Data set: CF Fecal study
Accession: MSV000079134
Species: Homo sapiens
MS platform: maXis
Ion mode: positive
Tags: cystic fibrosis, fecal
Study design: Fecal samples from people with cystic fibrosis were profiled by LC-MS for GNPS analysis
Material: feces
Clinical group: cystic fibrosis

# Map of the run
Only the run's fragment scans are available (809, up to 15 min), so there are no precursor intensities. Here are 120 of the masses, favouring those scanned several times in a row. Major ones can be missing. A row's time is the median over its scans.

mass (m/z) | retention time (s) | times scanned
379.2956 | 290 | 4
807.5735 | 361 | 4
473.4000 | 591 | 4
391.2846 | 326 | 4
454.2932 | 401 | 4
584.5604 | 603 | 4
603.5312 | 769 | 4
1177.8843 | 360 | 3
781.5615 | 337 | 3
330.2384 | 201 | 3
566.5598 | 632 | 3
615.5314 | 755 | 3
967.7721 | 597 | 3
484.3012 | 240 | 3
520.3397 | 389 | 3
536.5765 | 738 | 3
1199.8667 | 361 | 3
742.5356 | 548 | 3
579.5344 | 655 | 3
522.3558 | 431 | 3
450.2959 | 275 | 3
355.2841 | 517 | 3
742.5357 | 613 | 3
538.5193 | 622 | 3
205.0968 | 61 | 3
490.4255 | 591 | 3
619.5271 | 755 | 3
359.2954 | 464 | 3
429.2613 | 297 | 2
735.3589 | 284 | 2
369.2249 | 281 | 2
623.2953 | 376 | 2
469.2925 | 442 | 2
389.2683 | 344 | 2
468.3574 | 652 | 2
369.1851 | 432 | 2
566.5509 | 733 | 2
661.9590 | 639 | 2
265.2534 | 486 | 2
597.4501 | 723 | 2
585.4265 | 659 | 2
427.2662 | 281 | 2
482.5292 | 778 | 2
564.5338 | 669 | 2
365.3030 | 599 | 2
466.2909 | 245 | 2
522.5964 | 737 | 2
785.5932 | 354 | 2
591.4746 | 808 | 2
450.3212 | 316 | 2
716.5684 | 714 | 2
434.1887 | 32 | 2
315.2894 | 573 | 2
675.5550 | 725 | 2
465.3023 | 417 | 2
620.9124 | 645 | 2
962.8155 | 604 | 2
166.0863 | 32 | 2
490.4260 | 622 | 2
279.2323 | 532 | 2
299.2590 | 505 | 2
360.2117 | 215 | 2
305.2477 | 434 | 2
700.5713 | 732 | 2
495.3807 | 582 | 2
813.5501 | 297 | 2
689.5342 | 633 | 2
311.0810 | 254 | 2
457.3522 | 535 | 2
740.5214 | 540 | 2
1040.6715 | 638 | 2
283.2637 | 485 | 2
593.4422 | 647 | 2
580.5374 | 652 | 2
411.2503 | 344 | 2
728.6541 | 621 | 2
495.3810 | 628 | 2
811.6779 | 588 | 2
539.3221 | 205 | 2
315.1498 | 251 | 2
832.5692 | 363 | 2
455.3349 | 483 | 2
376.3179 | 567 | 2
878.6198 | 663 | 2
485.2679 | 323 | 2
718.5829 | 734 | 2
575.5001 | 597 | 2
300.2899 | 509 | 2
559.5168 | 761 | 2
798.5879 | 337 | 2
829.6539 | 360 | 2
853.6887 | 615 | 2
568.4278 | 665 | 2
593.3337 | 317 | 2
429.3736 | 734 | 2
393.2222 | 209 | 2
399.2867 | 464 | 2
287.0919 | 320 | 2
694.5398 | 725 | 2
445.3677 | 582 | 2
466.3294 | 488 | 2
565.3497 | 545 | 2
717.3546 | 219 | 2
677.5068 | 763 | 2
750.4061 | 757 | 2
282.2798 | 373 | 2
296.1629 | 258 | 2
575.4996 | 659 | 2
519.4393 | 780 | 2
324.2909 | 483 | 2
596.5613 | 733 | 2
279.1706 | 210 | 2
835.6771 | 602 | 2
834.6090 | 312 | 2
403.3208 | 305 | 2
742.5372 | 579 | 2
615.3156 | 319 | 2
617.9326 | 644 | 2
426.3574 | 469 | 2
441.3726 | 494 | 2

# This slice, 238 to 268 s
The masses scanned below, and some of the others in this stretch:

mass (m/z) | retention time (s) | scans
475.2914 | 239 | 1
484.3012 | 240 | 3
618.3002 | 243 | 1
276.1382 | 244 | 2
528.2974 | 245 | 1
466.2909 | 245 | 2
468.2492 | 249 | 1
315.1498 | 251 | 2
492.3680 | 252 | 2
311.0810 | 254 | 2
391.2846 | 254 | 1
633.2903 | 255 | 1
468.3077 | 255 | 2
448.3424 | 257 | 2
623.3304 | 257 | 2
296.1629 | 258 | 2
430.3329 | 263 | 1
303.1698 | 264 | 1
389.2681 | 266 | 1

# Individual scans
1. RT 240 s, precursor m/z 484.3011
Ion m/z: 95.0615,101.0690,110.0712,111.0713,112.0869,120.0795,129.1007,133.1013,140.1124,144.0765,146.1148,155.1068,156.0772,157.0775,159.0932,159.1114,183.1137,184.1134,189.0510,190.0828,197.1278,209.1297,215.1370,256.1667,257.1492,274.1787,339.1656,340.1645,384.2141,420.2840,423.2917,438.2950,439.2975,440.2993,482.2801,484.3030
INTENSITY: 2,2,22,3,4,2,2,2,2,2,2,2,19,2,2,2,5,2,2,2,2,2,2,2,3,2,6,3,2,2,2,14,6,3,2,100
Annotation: Mass differences fit CH2O2 to 438.2950. Fragments with one fitting formula: 155.1068 C9H15O2+, 144.0765 C5H10N3O2+, 133.1013 C10H13+, 112.0869 C5H10N3+, 110.0712 C5H8N3+. Often a marker: 110.0712 (histidine immonium); isomers are possible.

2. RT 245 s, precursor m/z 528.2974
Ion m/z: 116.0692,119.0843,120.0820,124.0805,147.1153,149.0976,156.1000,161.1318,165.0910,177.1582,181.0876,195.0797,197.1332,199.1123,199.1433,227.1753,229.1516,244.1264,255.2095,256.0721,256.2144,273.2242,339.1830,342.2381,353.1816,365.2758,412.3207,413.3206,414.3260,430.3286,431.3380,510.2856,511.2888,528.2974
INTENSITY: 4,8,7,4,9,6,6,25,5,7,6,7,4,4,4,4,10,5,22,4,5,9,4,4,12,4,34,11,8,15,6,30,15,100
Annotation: Best ion formula, uncertain: C27H46NO7S+. This scan alone may not settle the call.

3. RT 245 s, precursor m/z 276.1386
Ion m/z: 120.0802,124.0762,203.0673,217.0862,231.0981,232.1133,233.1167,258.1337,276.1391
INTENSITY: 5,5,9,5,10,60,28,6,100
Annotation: Fragments with one fitting formula: 124.0762 C7H10NO+.

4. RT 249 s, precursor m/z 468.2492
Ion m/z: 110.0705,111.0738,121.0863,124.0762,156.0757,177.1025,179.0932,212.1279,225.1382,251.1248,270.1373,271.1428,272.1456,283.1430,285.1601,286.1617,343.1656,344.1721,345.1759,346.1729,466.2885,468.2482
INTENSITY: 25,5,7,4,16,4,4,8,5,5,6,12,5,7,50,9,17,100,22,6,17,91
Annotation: Best ion formula, uncertain: C26H34N3O5+. The call may need more than this one scan.
Peaks:
  110.0705: C5H8N3+
  121.0863: C5H13O3+
  124.0762: C7H10NO+
  156.0757: C6H10N3O2+
  177.1025: C10H13N2O+
  212.1279: C11H18NO3+
  225.1382: C15H17N2+
  271.1428: C16H19N2O2+
  283.1430: C17H19N2O2+
  285.1601: C17H21N2O2+
  343.1656: C19H23N2O4+
  344.1721: C19H24N2O4+•
  468.2482: C26H34N3O5+ precursor

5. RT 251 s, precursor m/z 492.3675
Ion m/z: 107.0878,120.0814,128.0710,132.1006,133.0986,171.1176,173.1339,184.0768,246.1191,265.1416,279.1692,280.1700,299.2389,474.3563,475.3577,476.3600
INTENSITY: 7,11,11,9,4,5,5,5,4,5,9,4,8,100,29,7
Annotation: Best ion formula, uncertain: C29H50NO5+. This scan alone may not settle the call.
Peaks:
  120.0814: C8H10N+
  128.0710: C6H10NO2+
  171.1176: C13H15+
  474.3563: C29H48NO4+ (loss of H2O)

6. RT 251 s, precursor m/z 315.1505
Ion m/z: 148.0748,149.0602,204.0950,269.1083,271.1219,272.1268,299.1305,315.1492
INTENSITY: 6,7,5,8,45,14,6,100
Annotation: Best ion formula, uncertain: C21H19N2O+. This scan alone may not settle the call.
Peaks:
  148.0748: C9H10NO+
  271.1219: C19H15N2+ (loss of C2H4O)
  299.1305: C21H17NO+•
  315.1492: C21H19N2O+ precursor

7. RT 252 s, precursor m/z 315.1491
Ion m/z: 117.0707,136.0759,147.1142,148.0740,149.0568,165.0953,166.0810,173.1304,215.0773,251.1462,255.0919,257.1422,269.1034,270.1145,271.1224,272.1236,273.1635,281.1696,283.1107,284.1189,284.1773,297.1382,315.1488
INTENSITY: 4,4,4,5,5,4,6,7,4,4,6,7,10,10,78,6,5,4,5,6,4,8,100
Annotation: Ion C21H19N2O+, likely [M+H]+ of C21H18N2O; structure open.
Possible structures for C21H18N2O [M+H]+ (probability):
  1-(N-acridin-9-ylanilino)ethanol, CC(O)N(c1ccccc1)c1c2ccccc2nc2ccccc12 0.13
  something else 0.87
Peaks:
  117.0707: C9H9+
  136.0759: C8H10NO+
  255.0919: C18H11N2+ (loss of C3H8O)
  270.1145: C19H14N2+•
  271.1224: C19H15N2+ (loss of C2H4O)
  297.1382: C21H17N2+ (loss of H2O)
  315.1488: C21H19N2O+ precursor

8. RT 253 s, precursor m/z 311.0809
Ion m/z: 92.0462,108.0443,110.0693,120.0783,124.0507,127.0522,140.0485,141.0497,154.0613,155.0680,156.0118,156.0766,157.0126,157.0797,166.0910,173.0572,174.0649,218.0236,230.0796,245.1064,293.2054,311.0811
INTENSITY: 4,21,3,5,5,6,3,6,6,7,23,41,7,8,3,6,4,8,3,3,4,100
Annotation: [M+H]+ of C12H14N4O4S, probably Sulfadimethoxine, COc1cc(NS(=O)(=O)c2ccc(N)cc2)nc(OC)n1. Likely class: Benzene and substituted derivatives.
Possible structures for C12H14N4O4S [M+H]+ (probability):
  Sulfadimethoxine, COc1cc(NS(=O)(=O)c2ccc(N)cc2)nc(OC)n1 0.77
  sulphamoprine, COc1cc(OC)nc(NS(=O)(=O)c2ccc(N)cc2)n1 0.09
  Sulfadoxine, COc1ncnc(NS(=O)(=O)c2ccc(N)cc2)c1OC 0.05
  something else 0.09
Peaks:
  108.0443: C6H6NO+
  124.0507: C5H6N3O+
  154.0613: C6H8N3O2+ (*Nc1cc(OC)nc(OC)n1)
  155.0680: C6H9N3O2+•
  156.0118: C6H6NO2S+ (*S(=O)(=O)c1ccc(N)cc1)
  156.0766: C6H10N3O2+ (*Nc1cc(OC)nc(OC)n1)
  218.0236: C6H8N3O4S+ (*S(=O)(=O)Nc1cc(OC)nc(OC)n1)
  311.0811: C12H15N4O4S+ precursor

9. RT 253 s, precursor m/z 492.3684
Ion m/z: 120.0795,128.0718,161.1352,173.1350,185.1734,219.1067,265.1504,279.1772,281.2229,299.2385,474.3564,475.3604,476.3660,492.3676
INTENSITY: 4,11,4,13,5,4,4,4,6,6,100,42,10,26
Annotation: Best ion formula, uncertain: C29H50NO5+. This scan alone may not settle the call.
Peaks:
  474.3564: C29H48NO4+ (loss of H2O)
  492.3676: C29H50NO5+ precursor

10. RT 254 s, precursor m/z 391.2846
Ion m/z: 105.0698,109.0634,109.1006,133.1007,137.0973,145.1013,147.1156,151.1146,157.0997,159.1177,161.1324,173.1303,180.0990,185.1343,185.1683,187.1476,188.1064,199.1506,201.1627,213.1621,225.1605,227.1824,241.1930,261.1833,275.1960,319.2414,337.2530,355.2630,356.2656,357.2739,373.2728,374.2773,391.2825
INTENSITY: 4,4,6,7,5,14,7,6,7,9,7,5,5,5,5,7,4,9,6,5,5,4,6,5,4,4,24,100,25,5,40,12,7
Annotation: Tentatively 3a,7k-chenodeoxy-cholic-acid, CC(CCC(=O)O)C1CCC2C3C(=O)CC4CC(O)CCC4(C)C3CCC12C or a related isomer (C24H38O4, [M+H]+). Likely class: Steroids and steroid derivatives.
Possible structures (probability):
  3a,7k-chenodeoxy-cholic-acid, CC(CCC(=O)O)C1CCC2C3C(=O)CC4CC(O)CCC4(C)C3CCC12C as [M+H]+ 0.21
  3beta-Hydroxy-11-oxo-5beta-cholan-24-oic Acid, CC(CCC(=O)O)C1CCC2C3CCC4CC(O)CCC4(C)C3C(=O)CC12C as [M+H]+ 0.09
  CC(CCC(=O)O)C1CCC2C3CC(=O)C4CC(O)CCC4(C)C3CCC12C as [M+H]+ 0.08
  6a,12a-Dihydroxylithocholic acid, CC(CCC(=O)O)C1CCC2C3CC(O)C4CC(O)CCC4(C)C3CC(O)C12C as [M+H-H2O]+ 0.05
  CC(CCC(=O)O)C1CCC2C3CCC4CCCCC4(C)C3C(=O)C(O)C12C as [M+H]+ 0.03
  something else 0.54
Peaks:
  105.0698: C8H9+
  109.1006: C8H13+
  133.1007: C10H13+
  145.1013: C11H13+
  159.1177: C12H15+
  161.1324: C12H17+
  187.1476: C14H19+
  201.1627: C15H21+
  319.2414: C24H31+
  337.2530: C24H33O+ (loss of 3 H2O)
  355.2630: C24H35O2+ (loss of 2 H2O)
  373.2728: C24H37O3+ (loss of H2O)
  391.2825: C24H39O4+ precursor

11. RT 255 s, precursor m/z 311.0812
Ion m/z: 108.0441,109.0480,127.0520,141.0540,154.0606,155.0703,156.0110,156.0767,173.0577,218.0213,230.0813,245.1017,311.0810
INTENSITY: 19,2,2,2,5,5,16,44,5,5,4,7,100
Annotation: [M+H]+ of C12H14N4O4S, probably Sulfadimethoxine, COc1cc(NS(=O)(=O)c2ccc(N)cc2)nc(OC)n1. Likely class: Benzene and substituted derivatives.
Possible structures for C12H14N4O4S [M+H]+ (probability):
  Sulfadimethoxine, COc1cc(NS(=O)(=O)c2ccc(N)cc2)nc(OC)n1 0.77
  sulphamoprine, COc1cc(OC)nc(NS(=O)(=O)c2ccc(N)cc2)n1 0.09
  Sulfadoxine, COc1ncnc(NS(=O)(=O)c2ccc(N)cc2)c1OC 0.05
  something else 0.09
Peaks:
  108.0441: C6H6NO+
  141.0540: C7H9O3+
  154.0606: C6H8N3O2+ (*Nc1cc(OC)nc(OC)n1)
  155.0703: C8H11O3+
  156.0110: C6H6NO2S+ (*S(=O)(=O)c1ccc(N)cc1)
  156.0767: C6H10N3O2+ (*Nc1cc(OC)nc(OC)n1)
  173.0577: C9H7N3O+•
  311.0810: C12H15N4O4S+ precursor

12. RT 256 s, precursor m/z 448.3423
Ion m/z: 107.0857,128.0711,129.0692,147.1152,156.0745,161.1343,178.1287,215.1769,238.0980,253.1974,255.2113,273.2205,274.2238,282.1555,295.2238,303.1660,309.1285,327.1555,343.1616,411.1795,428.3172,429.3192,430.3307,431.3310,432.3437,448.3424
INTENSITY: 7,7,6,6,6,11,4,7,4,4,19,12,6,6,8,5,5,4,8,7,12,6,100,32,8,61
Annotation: The ion is C27H46NO4+. Likely class: Steroids and steroid derivatives. This scan alone may not settle the call.
Peaks:
  107.0857: C8H11+
  128.0711: C6H10NO2+
  129.0692: C10H9+
  255.2113: C19H27+
  273.2205: C19H29O+
  430.3307: C27H44NO3+ (loss of H2O)
  448.3424: C27H46NO4+ precursor

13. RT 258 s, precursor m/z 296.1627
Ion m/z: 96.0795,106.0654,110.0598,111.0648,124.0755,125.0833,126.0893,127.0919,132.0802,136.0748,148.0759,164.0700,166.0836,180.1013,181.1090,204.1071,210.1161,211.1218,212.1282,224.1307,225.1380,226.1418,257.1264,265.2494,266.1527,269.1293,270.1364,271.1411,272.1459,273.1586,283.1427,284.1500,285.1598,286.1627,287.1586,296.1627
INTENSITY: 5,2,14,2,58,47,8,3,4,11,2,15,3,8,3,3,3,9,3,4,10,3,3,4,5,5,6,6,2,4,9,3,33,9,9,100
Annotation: Fragments with one fitting formula: 132.0802 C9H10N+, 124.0755 C7H10NO+, 110.0598 C6H8NO+.

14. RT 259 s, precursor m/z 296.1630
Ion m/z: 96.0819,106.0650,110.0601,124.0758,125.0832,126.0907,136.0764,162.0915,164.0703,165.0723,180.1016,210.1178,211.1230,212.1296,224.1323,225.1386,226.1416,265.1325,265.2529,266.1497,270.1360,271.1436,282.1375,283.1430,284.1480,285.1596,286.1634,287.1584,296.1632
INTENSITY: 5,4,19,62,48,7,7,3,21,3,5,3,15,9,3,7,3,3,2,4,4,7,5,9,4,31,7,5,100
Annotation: Fragments with one fitting formula: 124.0758 C7H10NO+, 110.0601 C6H8NO+, 106.0650 C7H8N+.

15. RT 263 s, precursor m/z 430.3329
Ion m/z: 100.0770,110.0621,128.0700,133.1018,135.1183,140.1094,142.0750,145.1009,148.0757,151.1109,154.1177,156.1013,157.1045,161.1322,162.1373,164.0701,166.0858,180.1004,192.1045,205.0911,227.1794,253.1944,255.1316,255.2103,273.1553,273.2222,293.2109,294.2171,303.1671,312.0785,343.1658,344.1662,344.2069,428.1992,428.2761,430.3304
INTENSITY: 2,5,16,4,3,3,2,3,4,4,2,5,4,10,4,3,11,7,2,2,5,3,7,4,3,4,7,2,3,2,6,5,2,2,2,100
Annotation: Best ion formula, uncertain: C27H44NO3+.
Peaks:
  128.0700: C6H10NO2+
  133.1018: C10H13+
  145.1009: C11H13+
  148.0757: C9H10NO+
  151.1109: C10H15O+
  156.1013: C8H14NO2+
  161.1322: C12H17+
  164.0701: C9H10NO2+
  166.0858: C9H12NO2+
  227.1794: C17H23+
  253.1944: C19H25+
  255.2103: C19H27+
  273.2222: C19H29O+
  293.2109: C18H29O3+
  430.3304: C27H44NO3+ precursor

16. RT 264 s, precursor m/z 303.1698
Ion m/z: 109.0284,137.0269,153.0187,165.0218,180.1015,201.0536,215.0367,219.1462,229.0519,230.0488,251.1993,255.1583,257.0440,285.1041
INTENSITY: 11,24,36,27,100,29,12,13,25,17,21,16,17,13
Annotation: Best ion formula, uncertain: C17H23N2O3+. This scan alone may not settle the call.

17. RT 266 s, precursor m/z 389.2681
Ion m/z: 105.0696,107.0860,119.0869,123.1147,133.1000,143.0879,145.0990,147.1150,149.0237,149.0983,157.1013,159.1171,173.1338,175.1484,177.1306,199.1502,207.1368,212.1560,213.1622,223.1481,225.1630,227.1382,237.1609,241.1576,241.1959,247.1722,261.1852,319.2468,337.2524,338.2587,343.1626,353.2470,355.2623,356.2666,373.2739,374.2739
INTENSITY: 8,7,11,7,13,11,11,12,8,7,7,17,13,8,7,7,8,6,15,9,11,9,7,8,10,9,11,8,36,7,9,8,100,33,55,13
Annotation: The ion is C24H37O4+. This ion alone may not settle the call.

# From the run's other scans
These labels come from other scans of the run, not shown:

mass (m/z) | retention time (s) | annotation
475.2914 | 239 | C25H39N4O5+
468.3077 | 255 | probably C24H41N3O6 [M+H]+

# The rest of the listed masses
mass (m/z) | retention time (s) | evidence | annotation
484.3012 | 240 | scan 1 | unlabelled
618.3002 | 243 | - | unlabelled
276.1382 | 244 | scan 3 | unlabelled
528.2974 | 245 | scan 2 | tentatively C27H46NO7S+
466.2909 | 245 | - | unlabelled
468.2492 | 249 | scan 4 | tentatively C26H34N3O5+
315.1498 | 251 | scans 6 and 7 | probably C21H18N2O [M+H]+
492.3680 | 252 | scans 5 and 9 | tentatively C29H50NO5+
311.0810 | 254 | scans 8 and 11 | likely Sulfadimethoxine, C12H14N4O4S [M+H]+, often an added standard
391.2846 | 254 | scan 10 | tentatively 3a,7k-chenodeoxy-cholic-acid or an isomer, C24H38O4 [M+H]+
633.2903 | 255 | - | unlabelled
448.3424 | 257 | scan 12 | probably C27H46NO4+
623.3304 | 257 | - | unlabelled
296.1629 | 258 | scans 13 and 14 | unlabelled
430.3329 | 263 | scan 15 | tentatively C27H44NO3+
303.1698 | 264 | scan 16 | tentatively C17H23N2O3+
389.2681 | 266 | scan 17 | probably C24H37O4+